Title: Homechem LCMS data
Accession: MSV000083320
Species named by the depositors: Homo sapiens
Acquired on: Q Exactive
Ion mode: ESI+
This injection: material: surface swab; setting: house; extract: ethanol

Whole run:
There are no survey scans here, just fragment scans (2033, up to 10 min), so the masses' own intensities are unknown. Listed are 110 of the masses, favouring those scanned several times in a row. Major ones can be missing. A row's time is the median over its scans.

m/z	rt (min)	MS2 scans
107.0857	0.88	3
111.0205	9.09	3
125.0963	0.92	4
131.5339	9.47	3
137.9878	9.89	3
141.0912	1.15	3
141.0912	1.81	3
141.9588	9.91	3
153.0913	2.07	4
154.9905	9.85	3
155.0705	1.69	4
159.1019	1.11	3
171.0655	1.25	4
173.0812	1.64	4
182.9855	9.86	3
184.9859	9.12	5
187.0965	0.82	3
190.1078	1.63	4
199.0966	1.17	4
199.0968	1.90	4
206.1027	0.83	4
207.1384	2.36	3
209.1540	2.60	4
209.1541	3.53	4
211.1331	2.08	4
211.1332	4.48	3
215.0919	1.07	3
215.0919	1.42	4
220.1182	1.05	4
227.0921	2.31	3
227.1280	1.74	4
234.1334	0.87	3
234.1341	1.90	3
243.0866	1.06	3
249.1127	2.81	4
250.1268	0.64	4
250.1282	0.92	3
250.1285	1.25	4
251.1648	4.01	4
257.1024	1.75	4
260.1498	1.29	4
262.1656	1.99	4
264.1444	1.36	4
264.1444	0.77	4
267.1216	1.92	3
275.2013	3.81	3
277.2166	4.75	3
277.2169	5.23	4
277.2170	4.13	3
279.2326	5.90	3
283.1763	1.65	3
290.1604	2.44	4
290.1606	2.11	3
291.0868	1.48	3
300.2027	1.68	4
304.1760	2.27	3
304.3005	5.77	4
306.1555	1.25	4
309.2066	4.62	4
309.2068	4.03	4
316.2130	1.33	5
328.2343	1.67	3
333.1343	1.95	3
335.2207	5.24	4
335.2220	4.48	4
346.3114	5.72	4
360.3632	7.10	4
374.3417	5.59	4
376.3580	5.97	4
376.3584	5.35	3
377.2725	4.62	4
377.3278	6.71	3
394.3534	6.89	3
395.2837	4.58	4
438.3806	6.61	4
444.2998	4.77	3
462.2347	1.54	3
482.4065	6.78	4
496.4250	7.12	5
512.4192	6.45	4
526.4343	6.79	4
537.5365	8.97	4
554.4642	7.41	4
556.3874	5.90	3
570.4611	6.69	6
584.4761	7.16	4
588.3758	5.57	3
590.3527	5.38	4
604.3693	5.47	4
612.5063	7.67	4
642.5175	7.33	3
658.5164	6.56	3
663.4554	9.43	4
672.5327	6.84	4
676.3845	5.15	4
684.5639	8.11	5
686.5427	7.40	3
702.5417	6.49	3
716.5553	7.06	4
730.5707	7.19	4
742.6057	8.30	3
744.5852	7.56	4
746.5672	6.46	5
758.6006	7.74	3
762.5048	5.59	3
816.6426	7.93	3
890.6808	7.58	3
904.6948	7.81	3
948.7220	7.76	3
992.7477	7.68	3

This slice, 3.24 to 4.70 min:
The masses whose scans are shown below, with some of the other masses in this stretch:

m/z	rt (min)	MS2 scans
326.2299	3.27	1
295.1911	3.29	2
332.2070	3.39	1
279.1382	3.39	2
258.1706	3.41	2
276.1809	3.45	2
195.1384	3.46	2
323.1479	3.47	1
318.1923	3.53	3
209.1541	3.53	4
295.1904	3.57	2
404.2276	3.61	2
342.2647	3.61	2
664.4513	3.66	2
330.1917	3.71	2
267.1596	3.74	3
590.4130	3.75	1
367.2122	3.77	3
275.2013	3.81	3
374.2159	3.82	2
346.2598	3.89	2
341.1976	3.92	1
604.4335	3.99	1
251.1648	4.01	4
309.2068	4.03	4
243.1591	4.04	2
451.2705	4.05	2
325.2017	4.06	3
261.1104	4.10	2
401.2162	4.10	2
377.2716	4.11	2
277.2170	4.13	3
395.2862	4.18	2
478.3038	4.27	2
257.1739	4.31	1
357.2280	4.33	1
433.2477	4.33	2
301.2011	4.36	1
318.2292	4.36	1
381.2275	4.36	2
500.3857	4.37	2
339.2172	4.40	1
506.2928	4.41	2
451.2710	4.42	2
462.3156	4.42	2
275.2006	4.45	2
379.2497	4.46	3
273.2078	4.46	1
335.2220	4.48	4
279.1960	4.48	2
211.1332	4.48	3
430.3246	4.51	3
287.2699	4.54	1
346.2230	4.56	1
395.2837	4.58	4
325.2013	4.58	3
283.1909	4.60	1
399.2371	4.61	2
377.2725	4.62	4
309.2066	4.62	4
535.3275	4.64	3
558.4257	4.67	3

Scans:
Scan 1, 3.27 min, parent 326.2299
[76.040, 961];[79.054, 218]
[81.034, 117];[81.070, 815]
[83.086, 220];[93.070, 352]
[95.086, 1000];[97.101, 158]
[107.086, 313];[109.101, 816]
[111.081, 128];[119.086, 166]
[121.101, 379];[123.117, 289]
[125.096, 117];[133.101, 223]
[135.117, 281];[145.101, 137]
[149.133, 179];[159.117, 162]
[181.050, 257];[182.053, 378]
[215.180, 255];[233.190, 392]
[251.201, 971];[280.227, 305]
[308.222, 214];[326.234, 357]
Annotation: Fragments with one fitting formula: 125.096 C8H13O+, 123.117 C9H15+, 119.086 C9H11+, 111.081 C7H11O+, 109.101 C8H13+, 107.086 C8H11+, 97.101 C7H13+, 95.086 C7H11+, 93.070 C7H9+, 83.086 C6H11+, 81.070 C6H9+, 81.034 C5H5O+, 79.054 C6H7+, 76.040 C2H6NO2+.

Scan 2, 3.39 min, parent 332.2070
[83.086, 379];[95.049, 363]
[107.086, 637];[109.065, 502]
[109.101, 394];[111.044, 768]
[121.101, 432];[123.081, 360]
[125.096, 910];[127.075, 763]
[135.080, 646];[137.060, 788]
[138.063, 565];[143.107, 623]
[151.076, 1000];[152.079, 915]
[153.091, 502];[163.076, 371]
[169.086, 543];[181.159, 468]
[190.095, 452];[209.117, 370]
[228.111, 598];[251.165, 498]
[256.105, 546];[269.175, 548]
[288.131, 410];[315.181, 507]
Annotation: C16H30NO6+; most likely C16H26O6 as [M+NH4]+. No structure assigned. Estimated probability 0.79.
Peaks: 315.181 = C16H27O6+ loss of NH3; 269.175 = C15H25O4+ loss of CH5NO2; 251.165 = C15H23O3+; 181.159 = C12H21O+; 169.086 = C9H13O3+; 163.076 = C10H11O2+; 153.091 = C9H13O2+; 151.076 = C9H11O2+; 143.107 = C8H15O2+; 137.060 = C8H9O2+; 135.080 = C9H11O+; 127.075 = C7H11O2+; 125.096 = C8H13O+; 111.044 = C6H7O2+; 109.101 = C8H13+; 109.065 = C7H9O+; 107.086 = C8H11+; 95.049 = C6H7O+; 83.086 = C6H11+

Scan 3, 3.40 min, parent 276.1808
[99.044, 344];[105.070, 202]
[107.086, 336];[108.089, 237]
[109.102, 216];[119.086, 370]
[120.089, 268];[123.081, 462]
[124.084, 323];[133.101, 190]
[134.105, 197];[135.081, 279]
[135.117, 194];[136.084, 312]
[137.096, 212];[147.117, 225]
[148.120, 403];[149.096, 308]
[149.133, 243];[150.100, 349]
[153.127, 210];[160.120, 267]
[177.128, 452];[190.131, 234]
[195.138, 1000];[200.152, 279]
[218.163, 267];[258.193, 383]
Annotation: Best ion formula, uncertain: C13H26NO5+. Estimated probability 0.58.
Peaks: 195.138 = C12H19O2+; 177.128 = C12H17O+; 153.127 = C10H17O+; 149.133 = C11H17+; 149.096 = C10H13O+; 147.117 = C11H15+; 137.096 = C9H13O+; 135.117 = C10H15+; 135.081 = C9H11O+; 133.101 = C10H13+; 119.086 = C9H11+; 109.102 = C8H13+; 107.086 = C8H11+; 105.070 = C8H9+; 99.044 = C5H7O2+

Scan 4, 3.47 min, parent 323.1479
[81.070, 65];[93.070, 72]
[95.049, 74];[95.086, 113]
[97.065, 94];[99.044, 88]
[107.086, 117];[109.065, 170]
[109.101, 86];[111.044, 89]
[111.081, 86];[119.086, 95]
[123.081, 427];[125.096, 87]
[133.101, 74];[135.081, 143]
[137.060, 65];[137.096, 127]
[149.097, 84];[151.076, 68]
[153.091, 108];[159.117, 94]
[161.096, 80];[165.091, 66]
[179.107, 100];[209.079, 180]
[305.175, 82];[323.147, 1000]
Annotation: Best ion formula, uncertain: C15H24NaO6+. This ion alone may not settle the call. Estimated probability 0.66.
Peaks: 323.147 = C15H24NaO6+ precursor; 209.079 = C9H14NaO4+; 179.107 = C11H15O2+; 165.091 = C10H13O2+; 161.096 = C11H13O+; 159.117 = C12H15+; 153.091 = C9H13O2+; 151.076 = C9H11O2+; 149.097 = C10H13O+; 137.096 = C9H13O+; 137.060 = C8H9O2+; 135.081 = C9H11O+; 133.101 = C10H13+; 125.096 = C8H13O+; 119.086 = C9H11+; 111.081 = C7H11O+; 111.044 = C6H7O2+; 109.101 = C8H13+; 109.065 = C7H9O+; 107.086 = C8H11+; 99.044 = C5H7O2+; 97.065 = C6H9O+; 95.086 = C7H11+; 95.049 = C6H7O+; 93.070 = C7H9+; 81.070 = C6H9+

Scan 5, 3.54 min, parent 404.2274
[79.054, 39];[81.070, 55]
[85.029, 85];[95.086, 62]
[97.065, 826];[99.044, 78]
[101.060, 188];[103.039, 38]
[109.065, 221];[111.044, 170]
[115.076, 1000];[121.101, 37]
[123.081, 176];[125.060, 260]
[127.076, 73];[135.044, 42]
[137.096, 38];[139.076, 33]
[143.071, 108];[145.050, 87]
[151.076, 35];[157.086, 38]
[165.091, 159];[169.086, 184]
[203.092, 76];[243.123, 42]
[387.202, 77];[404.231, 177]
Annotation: C19H34NO8+; most likely C19H30O8 as [M+NH4]+. No structure assigned. Estimated probability 0.89.
Peaks: 404.231 = C19H34NO8+ precursor; 387.202 = C19H31O8+ loss of NH3; 243.123 = C12H19O5+; 203.092 = C9H15O5+; 169.086 = C9H13O3+; 165.091 = C10H13O2+; 145.050 = C6H9O4+; 143.071 = C7H11O3+; 135.044 = C8H7O2+; 127.076 = C7H11O2+; 125.060 = C7H9O2+; 115.076 = C6H11O2+; 111.044 = C6H7O2+; 109.065 = C7H9O+; 101.060 = C5H9O2+; 99.044 = C5H7O2+; 97.065 = C6H9O+; 95.086 = C7H11+; 85.029 = C4H5O2+; 81.070 = C6H9+

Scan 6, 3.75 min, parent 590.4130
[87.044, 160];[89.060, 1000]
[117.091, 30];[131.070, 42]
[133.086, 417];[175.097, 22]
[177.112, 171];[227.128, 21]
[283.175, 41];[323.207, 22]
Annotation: C27H60NO12+; most likely C27H56O12 as [M+NH4]+. No structure assigned. Estimated probability 0.77.
Ranked candidates for C27H56O12 [M+NH4]+: CC(CO)OCC(C)OCC(C)OCC(C)OCC(C)OCCOCCOCCOCCOCCOCCO (in silico), p=0.13; CCC(C)COCCOCCOCCOCCOCCOCCOCCOCCOCCOCCOCCO, p=0.07; CCCCCOCCOCCOCCOCCOCCOCCOCCOCCOCCOCCOCCO, p=0.03; none of these, p=0.77
Peaks: 283.175 = C12H27O7+; 177.112 = C8H17O4+; 133.086 = C6H13O3+; 131.070 = C6H11O3+; 89.060 = C4H9O2+; 87.044 = C4H7O2+

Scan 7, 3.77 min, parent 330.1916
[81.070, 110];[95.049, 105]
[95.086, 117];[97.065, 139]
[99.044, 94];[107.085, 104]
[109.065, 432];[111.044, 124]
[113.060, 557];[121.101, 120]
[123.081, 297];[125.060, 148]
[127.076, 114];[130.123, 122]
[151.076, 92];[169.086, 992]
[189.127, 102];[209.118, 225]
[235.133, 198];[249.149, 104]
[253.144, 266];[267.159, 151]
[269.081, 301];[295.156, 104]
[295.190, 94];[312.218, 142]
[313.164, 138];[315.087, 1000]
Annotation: C16H28NO6+; most likely C16H24O6 as [M+NH4]+. No structure assigned. Estimated probability 0.97.
Peaks: 267.159 = C15H23O4+ loss of CH5NO2; 253.144 = C14H21O4+ loss of C2H7NO2; 249.149 = C15H21O3+; 235.133 = C14H19O3+; 209.118 = C12H17O3+; 189.127 = C13H17O+; 169.086 = C9H13O3+; 151.076 = C9H11O2+; 127.076 = C7H11O2+; 125.060 = C7H9O2+; 113.060 = C6H9O2+; 111.044 = C6H7O2+; 109.065 = C7H9O+; 107.085 = C8H11+; 99.044 = C5H7O2+; 97.065 = C6H9O+; 95.086 = C7H11+; 95.049 = C6H7O+; 81.070 = C6H9+

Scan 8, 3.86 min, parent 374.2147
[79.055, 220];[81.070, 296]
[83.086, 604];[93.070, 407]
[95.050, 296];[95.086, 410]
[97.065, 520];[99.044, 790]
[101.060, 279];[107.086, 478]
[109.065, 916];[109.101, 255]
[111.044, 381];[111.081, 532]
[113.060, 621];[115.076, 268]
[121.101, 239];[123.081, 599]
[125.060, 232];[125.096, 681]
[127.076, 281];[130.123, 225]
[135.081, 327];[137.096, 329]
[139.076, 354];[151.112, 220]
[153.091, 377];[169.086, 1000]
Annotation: Fragments with one fitting formula: 151.112 C10H15O+, 137.096 C9H13O+, 135.081 C9H11O+, 130.123 C7H16NO+, 127.076 C7H11O2+, 125.096 C8H13O+, 125.060 C7H9O2+, 115.076 C6H11O2+, 113.060 C6H9O2+, 111.081 C7H11O+, 111.044 C6H7O2+, 109.101 C8H13+, 109.065 C7H9O+, 107.086 C8H11+, 101.060 C5H9O2+, 99.044 C5H7O2+, 97.065 C6H9O+, 95.086 C7H11+, 95.050 C6H7O+, 93.070 C7H9+, 83.086 C6H11+, 81.070 C6H9+, 79.055 C6H7+.

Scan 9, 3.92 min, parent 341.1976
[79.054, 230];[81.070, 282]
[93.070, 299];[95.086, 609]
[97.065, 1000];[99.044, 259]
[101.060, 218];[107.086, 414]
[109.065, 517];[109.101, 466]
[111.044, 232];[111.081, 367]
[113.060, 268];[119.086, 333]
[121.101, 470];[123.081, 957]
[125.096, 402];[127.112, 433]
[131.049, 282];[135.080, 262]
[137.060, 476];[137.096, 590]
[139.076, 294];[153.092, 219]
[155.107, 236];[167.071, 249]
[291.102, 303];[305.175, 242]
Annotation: Best ion formula, uncertain: C18H29O6+. Estimated probability 0.80.
Peaks: 305.175 = C18H25O4+ loss of 2 H2O; 167.071 = C9H11O3+; 155.107 = C9H15O2+; 153.092 = C9H13O2+; 139.076 = C8H11O2+; 137.096 = C9H13O+; 137.060 = C8H9O2+; 135.080 = C9H11O+; 131.049 = C9H7O+; 127.112 = C8H15O+; 125.096 = C8H13O+; 119.086 = C9H11+; 113.060 = C6H9O2+; 111.081 = C7H11O+; 111.044 = C6H7O2+; 109.101 = C8H13+; 109.065 = C7H9O+; 107.086 = C8H11+; 101.060 = C5H9O2+; 99.044 = C5H7O2+; 97.065 = C6H9O+; 95.086 = C7H11+; 93.070 = C7H9+; 81.070 = C6H9+; 79.054 = C6H7+

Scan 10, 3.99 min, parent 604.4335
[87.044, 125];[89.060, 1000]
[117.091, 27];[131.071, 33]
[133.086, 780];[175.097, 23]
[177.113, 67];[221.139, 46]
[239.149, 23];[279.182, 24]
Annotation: Fragments with one fitting formula: 133.086 C6H13O3+, 89.060 C4H9O2+, 87.044 C4H7O2+. Candidate ion formulas, none certain: C32H63NO7P+, score 0.36.

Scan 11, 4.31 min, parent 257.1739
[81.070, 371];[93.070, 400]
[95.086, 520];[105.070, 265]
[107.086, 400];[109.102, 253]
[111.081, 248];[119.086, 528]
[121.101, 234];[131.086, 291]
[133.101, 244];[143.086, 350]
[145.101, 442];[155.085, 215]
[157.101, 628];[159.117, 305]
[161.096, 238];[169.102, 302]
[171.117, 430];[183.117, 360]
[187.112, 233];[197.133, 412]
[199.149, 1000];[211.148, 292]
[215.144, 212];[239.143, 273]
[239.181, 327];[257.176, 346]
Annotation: Fragments with one fitting formula: 111.081 C7H11O+, 109.102 C8H13+, 107.086 C8H11+, 95.086 C7H11+, 93.070 C7H9+, 81.070 C6H9+.

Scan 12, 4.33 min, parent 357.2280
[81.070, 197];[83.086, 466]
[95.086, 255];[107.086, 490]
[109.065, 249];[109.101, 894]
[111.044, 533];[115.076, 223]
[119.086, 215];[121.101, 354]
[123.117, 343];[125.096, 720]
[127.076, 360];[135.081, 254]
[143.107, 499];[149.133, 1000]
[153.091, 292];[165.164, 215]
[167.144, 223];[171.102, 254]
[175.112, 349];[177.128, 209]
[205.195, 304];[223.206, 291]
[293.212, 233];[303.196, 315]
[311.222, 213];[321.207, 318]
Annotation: C19H33O6+; most likely C19H32O6 as [M+H]+. No structure assigned. Estimated probability 0.87.
Peaks: 321.207 = C19H29O4+ loss of 2 H2O; 311.222 = C18H31O4+ loss of CH2O2; 303.196 = C19H27O3+ loss of 3 H2O; 293.212 = C18H29O3+ loss of CH2O2 + H2O; 223.206 = C15H27O+; 205.195 = C15H25+; 177.128 = C12H17O+; 175.112 = C12H15O+; 171.102 = C9H15O3+; 167.144 = C11H19O+; 165.164 = C12H21+; 153.091 = C9H13O2+; 149.133 = C11H17+; 143.107 = C8H15O2+; 135.081 = C9H11O+; 127.076 = C7H11O2+; 125.096 = C8H13O+; 123.117 = C9H15+; 119.086 = C9H11+; 115.076 = C6H11O2+; 111.044 = C6H7O2+; 109.101 = C8H13+; 109.065 = C7H9O+; 107.086 = C8H11+; 95.086 = C7H11+; 83.086 = C6H11+; 81.070 = C6H9+

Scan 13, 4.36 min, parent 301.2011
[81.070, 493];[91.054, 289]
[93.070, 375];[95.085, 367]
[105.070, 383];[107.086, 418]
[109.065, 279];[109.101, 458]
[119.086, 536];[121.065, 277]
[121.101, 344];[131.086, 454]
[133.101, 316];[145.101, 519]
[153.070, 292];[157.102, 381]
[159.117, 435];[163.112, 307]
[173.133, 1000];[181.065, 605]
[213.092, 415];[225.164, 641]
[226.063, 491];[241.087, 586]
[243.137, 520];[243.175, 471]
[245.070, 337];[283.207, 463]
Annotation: Best ion formula, uncertain: C16H29O5+. This scan alone may not settle the call. Estimated probability 0.89.
Peaks: 173.133 = C13H17+; 163.112 = C11H15O+; 159.117 = C12H15+; 157.102 = C12H13+; 153.070 = C12H9+; 145.101 = C11H13+; 133.101 = C10H13+; 131.086 = C10H11+; 121.065 = C8H9O+; 119.086 = C9H11+; 109.101 = C8H13+; 109.065 = C7H9O+; 107.086 = C8H11+; 105.070 = C8H9+; 95.085 = C7H11+; 93.070 = C7H9+; 91.054 = C7H7+; 81.070 = C6H9+

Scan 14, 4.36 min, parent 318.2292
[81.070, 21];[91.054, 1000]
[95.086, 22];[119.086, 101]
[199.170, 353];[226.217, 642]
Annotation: Fragments with one fitting formula: 91.054 C7H7+. Candidate ion formulas, none certain: C16H32NO5+, score 0.37.

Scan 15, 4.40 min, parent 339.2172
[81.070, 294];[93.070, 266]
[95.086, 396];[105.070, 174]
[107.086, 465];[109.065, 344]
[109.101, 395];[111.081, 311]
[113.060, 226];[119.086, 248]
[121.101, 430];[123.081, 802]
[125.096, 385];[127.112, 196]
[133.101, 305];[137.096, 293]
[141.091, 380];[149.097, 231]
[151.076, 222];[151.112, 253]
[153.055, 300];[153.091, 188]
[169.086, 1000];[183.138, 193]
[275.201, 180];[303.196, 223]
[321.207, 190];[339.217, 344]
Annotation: Comes out with scan 12, and together they fit one molecule, C19H32O6, as [M+H]+ there and [M+H-H2O]+ here. So this ion is probably C19H31O5+.
Peaks: 339.217 = C19H31O5+ precursor; 321.207 = C19H29O4+ loss of H2O; 303.196 = C19H27O3+ loss of 2 H2O; 275.201 = C18H27O2+ loss of CH2O2 + H2O; 183.138 = C11H19O2+; 169.086 = C9H13O3+; 153.091 = C9H13O2+; 153.055 = C8H9O3+; 151.112 = C10H15O+; 151.076 = C9H11O2+; 149.097 = C10H13O+; 141.091 = C8H13O2+; 137.096 = C9H13O+; 133.101 = C10H13+; 127.112 = C8H15O+; 125.096 = C8H13O+; 119.086 = C9H11+; 113.060 = C6H9O2+; 111.081 = C7H11O+; 109.101 = C8H13+; 109.065 = C7H9O+; 107.086 = C8H11+; 105.070 = C8H9+; 95.086 = C7H11+; 93.070 = C7H9+; 81.070 = C6H9+

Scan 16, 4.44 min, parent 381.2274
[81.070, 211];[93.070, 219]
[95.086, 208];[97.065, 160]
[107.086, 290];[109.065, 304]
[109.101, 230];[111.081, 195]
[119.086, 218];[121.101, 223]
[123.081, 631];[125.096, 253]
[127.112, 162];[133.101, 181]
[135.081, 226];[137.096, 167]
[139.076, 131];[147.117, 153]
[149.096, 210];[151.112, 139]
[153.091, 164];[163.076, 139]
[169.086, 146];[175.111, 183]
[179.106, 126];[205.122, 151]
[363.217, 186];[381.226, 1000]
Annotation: Composition C21H33O6+; not identified further. Estimated probability 0.99.
Peaks: 381.226 = C21H33O6+ precursor; 363.217 = C21H31O5+ loss of H2O; 205.122 = C13H17O2+; 179.106 = C11H15O2+; 175.111 = C12H15O+; 169.086 = C9H13O3+; 163.076 = C10H11O2+; 153.091 = C9H13O2+; 151.112 = C10H15O+; 149.096 = C10H13O+; 147.117 = C11H15+; 139.076 = C8H11O2+; 137.096 = C9H13O+; 135.081 = C9H11O+; 133.101 = C10H13+; 127.112 = C8H15O+; 125.096 = C8H13O+; 119.086 = C9H11+; 111.081 = C7H11O+; 109.101 = C8H13+; 109.065 = C7H9O+; 107.086 = C8H11+; 97.065 = C6H9O+; 95.086 = C7H11+; 93.070 = C7H9+; 81.070 = C6H9+

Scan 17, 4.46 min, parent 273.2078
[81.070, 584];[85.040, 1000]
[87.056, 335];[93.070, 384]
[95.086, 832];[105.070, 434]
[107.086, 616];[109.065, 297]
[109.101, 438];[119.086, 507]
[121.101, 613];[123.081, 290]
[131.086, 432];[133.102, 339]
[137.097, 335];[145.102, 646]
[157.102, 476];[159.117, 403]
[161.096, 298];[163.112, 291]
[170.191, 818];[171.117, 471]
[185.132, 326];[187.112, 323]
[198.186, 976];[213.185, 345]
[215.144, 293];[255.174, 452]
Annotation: Best ion formula, uncertain: C15H29O4+. This scan alone may not settle the call. Estimated probability 0.65.
Peaks: 213.185 = C13H25O2+ loss of C2H4O2; 185.132 = C14H17+; 171.117 = C13H15+; 159.117 = C12H15+; 157.102 = C12H13+; 145.102 = C11H13+; 137.097 = C9H13O+; 133.102 = C10H13+; 131.086 = C10H11+; 119.086 = C9H11+; 109.101 = C8H13+; 109.065 = C7H9O+; 107.086 = C8H11+; 105.070 = C8H9+; 95.086 = C7H11+; 93.070 = C7H9+; 81.070 = C6H9+

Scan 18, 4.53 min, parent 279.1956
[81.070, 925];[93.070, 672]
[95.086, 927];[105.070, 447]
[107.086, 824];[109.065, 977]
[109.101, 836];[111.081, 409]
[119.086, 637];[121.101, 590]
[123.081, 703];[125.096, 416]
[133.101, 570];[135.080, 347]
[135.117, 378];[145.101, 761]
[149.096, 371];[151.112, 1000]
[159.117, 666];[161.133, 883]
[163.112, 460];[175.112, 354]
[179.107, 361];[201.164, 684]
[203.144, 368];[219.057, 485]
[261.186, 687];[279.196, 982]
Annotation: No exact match. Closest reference: 5-hydroxyculmorin, CC1(C)C(O)CCC2(C)C3C(O)CC2(C)C(O)C31 ([M+H-H2O]+ 237.1849), shifted by +42.0106 (+C2H2O). Ion formula C17H27O3+. The scaffold is a hypothesis.
Peaks: 279.196 = C17H27O3+ precursor; 261.186 = C17H25O2+ loss of H2O; 203.144 = C14H19O+ loss of C3H8O2; 201.164 = C15H21+ loss of C2H6O3; 179.107 = C11H15O2+; 175.112 = C12H15O+; 163.112 = C11H15O+; 161.133 = C12H17+; 159.117 = C12H15+; 151.112 = C10H15O+; 149.096 = C10H13O+; 145.101 = C11H13+; 135.117 = C10H15+; 135.080 = C9H11O+; 133.101 = C10H13+; 125.096 = C8H13O+; 119.086 = C9H11+; 111.081 = C7H11O+; 109.101 = C8H13+; 109.065 = C7H9O+; 107.086 = C8H11+; 105.070 = C8H9+; 95.086 = C7H11+; 93.070 = C7H9+; 81.070 = C6H9+

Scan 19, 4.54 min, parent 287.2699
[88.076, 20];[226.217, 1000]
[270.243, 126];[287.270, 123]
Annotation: C16H35N2O2+; most likely C16H34N2O2 as [M+H]+. No structure assigned. Estimated probability 0.99.
Ranked candidates for C16H34N2O2 [M+H]+: N-[2-(2-hydroxyethylamino)ethyl]dodecanamide, CCCCCCCCCCCC(=O)NCCNCCO, p=0.23; none of these, p=0.77
Peaks: 287.270 = C16H35N2O2+ precursor; 270.243 = C16H32NO2+ loss of NH3; 226.217 = C14H28NO+ loss of C2H7NO

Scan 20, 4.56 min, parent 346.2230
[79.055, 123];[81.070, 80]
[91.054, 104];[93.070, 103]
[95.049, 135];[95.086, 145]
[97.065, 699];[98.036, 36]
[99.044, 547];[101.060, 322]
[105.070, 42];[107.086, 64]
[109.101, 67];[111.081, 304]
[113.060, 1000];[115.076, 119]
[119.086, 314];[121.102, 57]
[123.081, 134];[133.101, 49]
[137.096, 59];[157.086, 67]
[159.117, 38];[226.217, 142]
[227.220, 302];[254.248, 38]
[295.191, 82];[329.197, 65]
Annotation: C17H32NO6+; most likely C17H28O6 as [M+NH4]+. No structure assigned. Estimated probability 0.88.
Peaks: 329.197 = C17H29O6+ loss of NH3; 226.217 = C14H28NO+; 157.086 = C8H13O3+; 137.096 = C9H13O+; 133.101 = C10H13+; 119.086 = C9H11+; 115.076 = C6H11O2+; 113.060 = C6H9O2+; 111.081 = C7H11O+; 109.101 = C8H13+; 107.086 = C8H11+; 105.070 = C8H9+; 101.060 = C5H9O2+; 99.044 = C5H7O2+; 97.065 = C6H9O+; 95.086 = C7H11+; 95.049 = C6H7O+; 93.070 = C7H9+; 91.054 = C7H7+; 81.070 = C6H9+; 79.055 = C6H7+

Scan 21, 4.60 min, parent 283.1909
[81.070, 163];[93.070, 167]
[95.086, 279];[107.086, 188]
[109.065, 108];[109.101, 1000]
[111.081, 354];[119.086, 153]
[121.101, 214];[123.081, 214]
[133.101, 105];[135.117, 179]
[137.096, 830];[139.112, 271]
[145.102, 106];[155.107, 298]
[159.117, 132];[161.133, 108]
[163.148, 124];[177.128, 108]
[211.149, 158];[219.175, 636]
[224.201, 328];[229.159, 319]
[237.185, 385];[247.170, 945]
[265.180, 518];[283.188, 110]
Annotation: Composition C16H27O4+; not identified further. Estimated probability 1.00.
Peaks: 283.188 = C16H27O4+ precursor; 265.180 = C16H25O3+ loss of H2O; 247.170 = C16H23O2+ loss of 2 H2O; 237.185 = C15H25O2+ loss of CH2O2; 229.159 = C16H21O+ loss of 3 H2O; 219.175 = C15H23O+ loss of CH2O2 + H2O; 211.149 = C16H19+; 177.128 = C12H17O+; 163.148 = C12H19+; 161.133 = C12H17+; 155.107 = C9H15O2+; 145.102 = C11H13+; 139.112 = C9H15O+; 137.096 = C9H13O+; 135.117 = C10H15+; 133.101 = C10H13+; 119.086 = C9H11+; 111.081 = C7H11O+; 109.101 = C8H13+; 109.065 = C7H9O+; 107.086 = C8H11+; 95.086 = C7H11+; 93.070 = C7H9+; 81.070 = C6H9+

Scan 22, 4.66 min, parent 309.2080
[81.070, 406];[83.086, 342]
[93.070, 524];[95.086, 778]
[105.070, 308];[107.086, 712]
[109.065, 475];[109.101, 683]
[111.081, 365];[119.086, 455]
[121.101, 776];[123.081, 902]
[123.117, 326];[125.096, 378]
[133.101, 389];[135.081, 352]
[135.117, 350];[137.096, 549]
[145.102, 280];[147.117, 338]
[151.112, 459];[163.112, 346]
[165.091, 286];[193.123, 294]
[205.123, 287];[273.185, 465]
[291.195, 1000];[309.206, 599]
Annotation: Composition C18H29O4+; not identified further. Estimated probability 1.00.
Peaks: 309.206 = C18H29O4+ precursor; 291.195 = C18H27O3+ loss of H2O; 273.185 = C18H25O2+ loss of 2 H2O; 205.123 = C13H17O2+; 193.123 = C12H17O2+; 165.091 = C10H13O2+; 163.112 = C11H15O+; 151.112 = C10H15O+; 147.117 = C11H15+; 145.102 = C11H13+; 137.096 = C9H13O+; 135.117 = C10H15+; 135.081 = C9H11O+; 133.101 = C10H13+; 125.096 = C8H13O+; 123.117 = C9H15+; 119.086 = C9H11+; 111.081 = C7H11O+; 109.101 = C8H13+; 109.065 = C7H9O+; 107.086 = C8H11+; 105.070 = C8H9+; 95.086 = C7H11+; 93.070 = C7H9+; 83.086 = C6H11+; 81.070 = C6H9+

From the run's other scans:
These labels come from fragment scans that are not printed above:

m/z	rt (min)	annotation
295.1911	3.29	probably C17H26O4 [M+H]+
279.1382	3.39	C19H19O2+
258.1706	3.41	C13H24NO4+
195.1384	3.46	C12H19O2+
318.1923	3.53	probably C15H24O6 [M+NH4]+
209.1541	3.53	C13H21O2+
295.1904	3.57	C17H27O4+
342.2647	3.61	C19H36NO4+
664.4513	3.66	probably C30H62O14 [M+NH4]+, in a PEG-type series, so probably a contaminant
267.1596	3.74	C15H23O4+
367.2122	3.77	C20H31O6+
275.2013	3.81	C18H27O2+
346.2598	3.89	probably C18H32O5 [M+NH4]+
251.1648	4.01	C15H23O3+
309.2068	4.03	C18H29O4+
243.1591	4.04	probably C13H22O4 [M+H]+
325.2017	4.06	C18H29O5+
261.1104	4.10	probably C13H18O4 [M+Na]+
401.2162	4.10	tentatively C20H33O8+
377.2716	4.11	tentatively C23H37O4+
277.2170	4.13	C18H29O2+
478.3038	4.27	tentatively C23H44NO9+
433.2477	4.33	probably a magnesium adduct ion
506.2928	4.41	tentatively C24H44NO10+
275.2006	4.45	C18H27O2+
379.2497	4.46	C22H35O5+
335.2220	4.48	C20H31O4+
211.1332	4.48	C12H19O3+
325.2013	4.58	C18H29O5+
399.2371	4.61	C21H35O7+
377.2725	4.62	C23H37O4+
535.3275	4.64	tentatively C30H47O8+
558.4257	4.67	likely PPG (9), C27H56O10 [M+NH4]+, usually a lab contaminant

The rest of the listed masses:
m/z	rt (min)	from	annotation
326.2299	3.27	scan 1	unknown
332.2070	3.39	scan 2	probably C16H26O6 [M+NH4]+
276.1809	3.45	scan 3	tentatively C13H26NO5+
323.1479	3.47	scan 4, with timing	probably [M+Na]+ of the molecule that gives 318.1923 (C15H24O6)
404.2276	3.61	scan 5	probably C19H30O8 [M+NH4]+
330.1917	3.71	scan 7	probably C16H24O6 [M+NH4]+
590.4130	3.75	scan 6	probably C27H56O12 [M+NH4]+, in a PEG-type series, so probably a contaminant
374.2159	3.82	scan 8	unknown
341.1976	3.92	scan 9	tentatively C18H29O6+
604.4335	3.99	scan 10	unknown
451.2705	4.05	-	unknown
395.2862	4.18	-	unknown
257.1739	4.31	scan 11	unknown
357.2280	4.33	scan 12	probably C19H32O6 [M+H]+
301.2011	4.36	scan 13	tentatively C16H29O5+
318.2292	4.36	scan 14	unknown
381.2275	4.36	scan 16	C21H33O6+
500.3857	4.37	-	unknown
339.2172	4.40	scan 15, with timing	probably [M+H-H2O]+ of the molecule that gives 357.2280 (C19H32O6)
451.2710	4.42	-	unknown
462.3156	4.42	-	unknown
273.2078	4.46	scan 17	tentatively C15H29O4+
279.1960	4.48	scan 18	C17H27O3+
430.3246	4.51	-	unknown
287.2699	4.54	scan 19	probably C16H34N2O2 [M+H]+
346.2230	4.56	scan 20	probably C17H28O6 [M+NH4]+
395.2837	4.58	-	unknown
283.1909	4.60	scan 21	C16H27O4+
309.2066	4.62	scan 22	C18H29O4+

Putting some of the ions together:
- At 3.53 min, 2 masses probably come from one molecule, C15H24O6: 318.1923 [M+NH4]+ and 323.1479 [M+Na]+.
- At 4.33 min, 2 masses probably come from one molecule, C19H32O6: 357.2280 [M+H]+ and 339.2172 [M+H-H2O]+.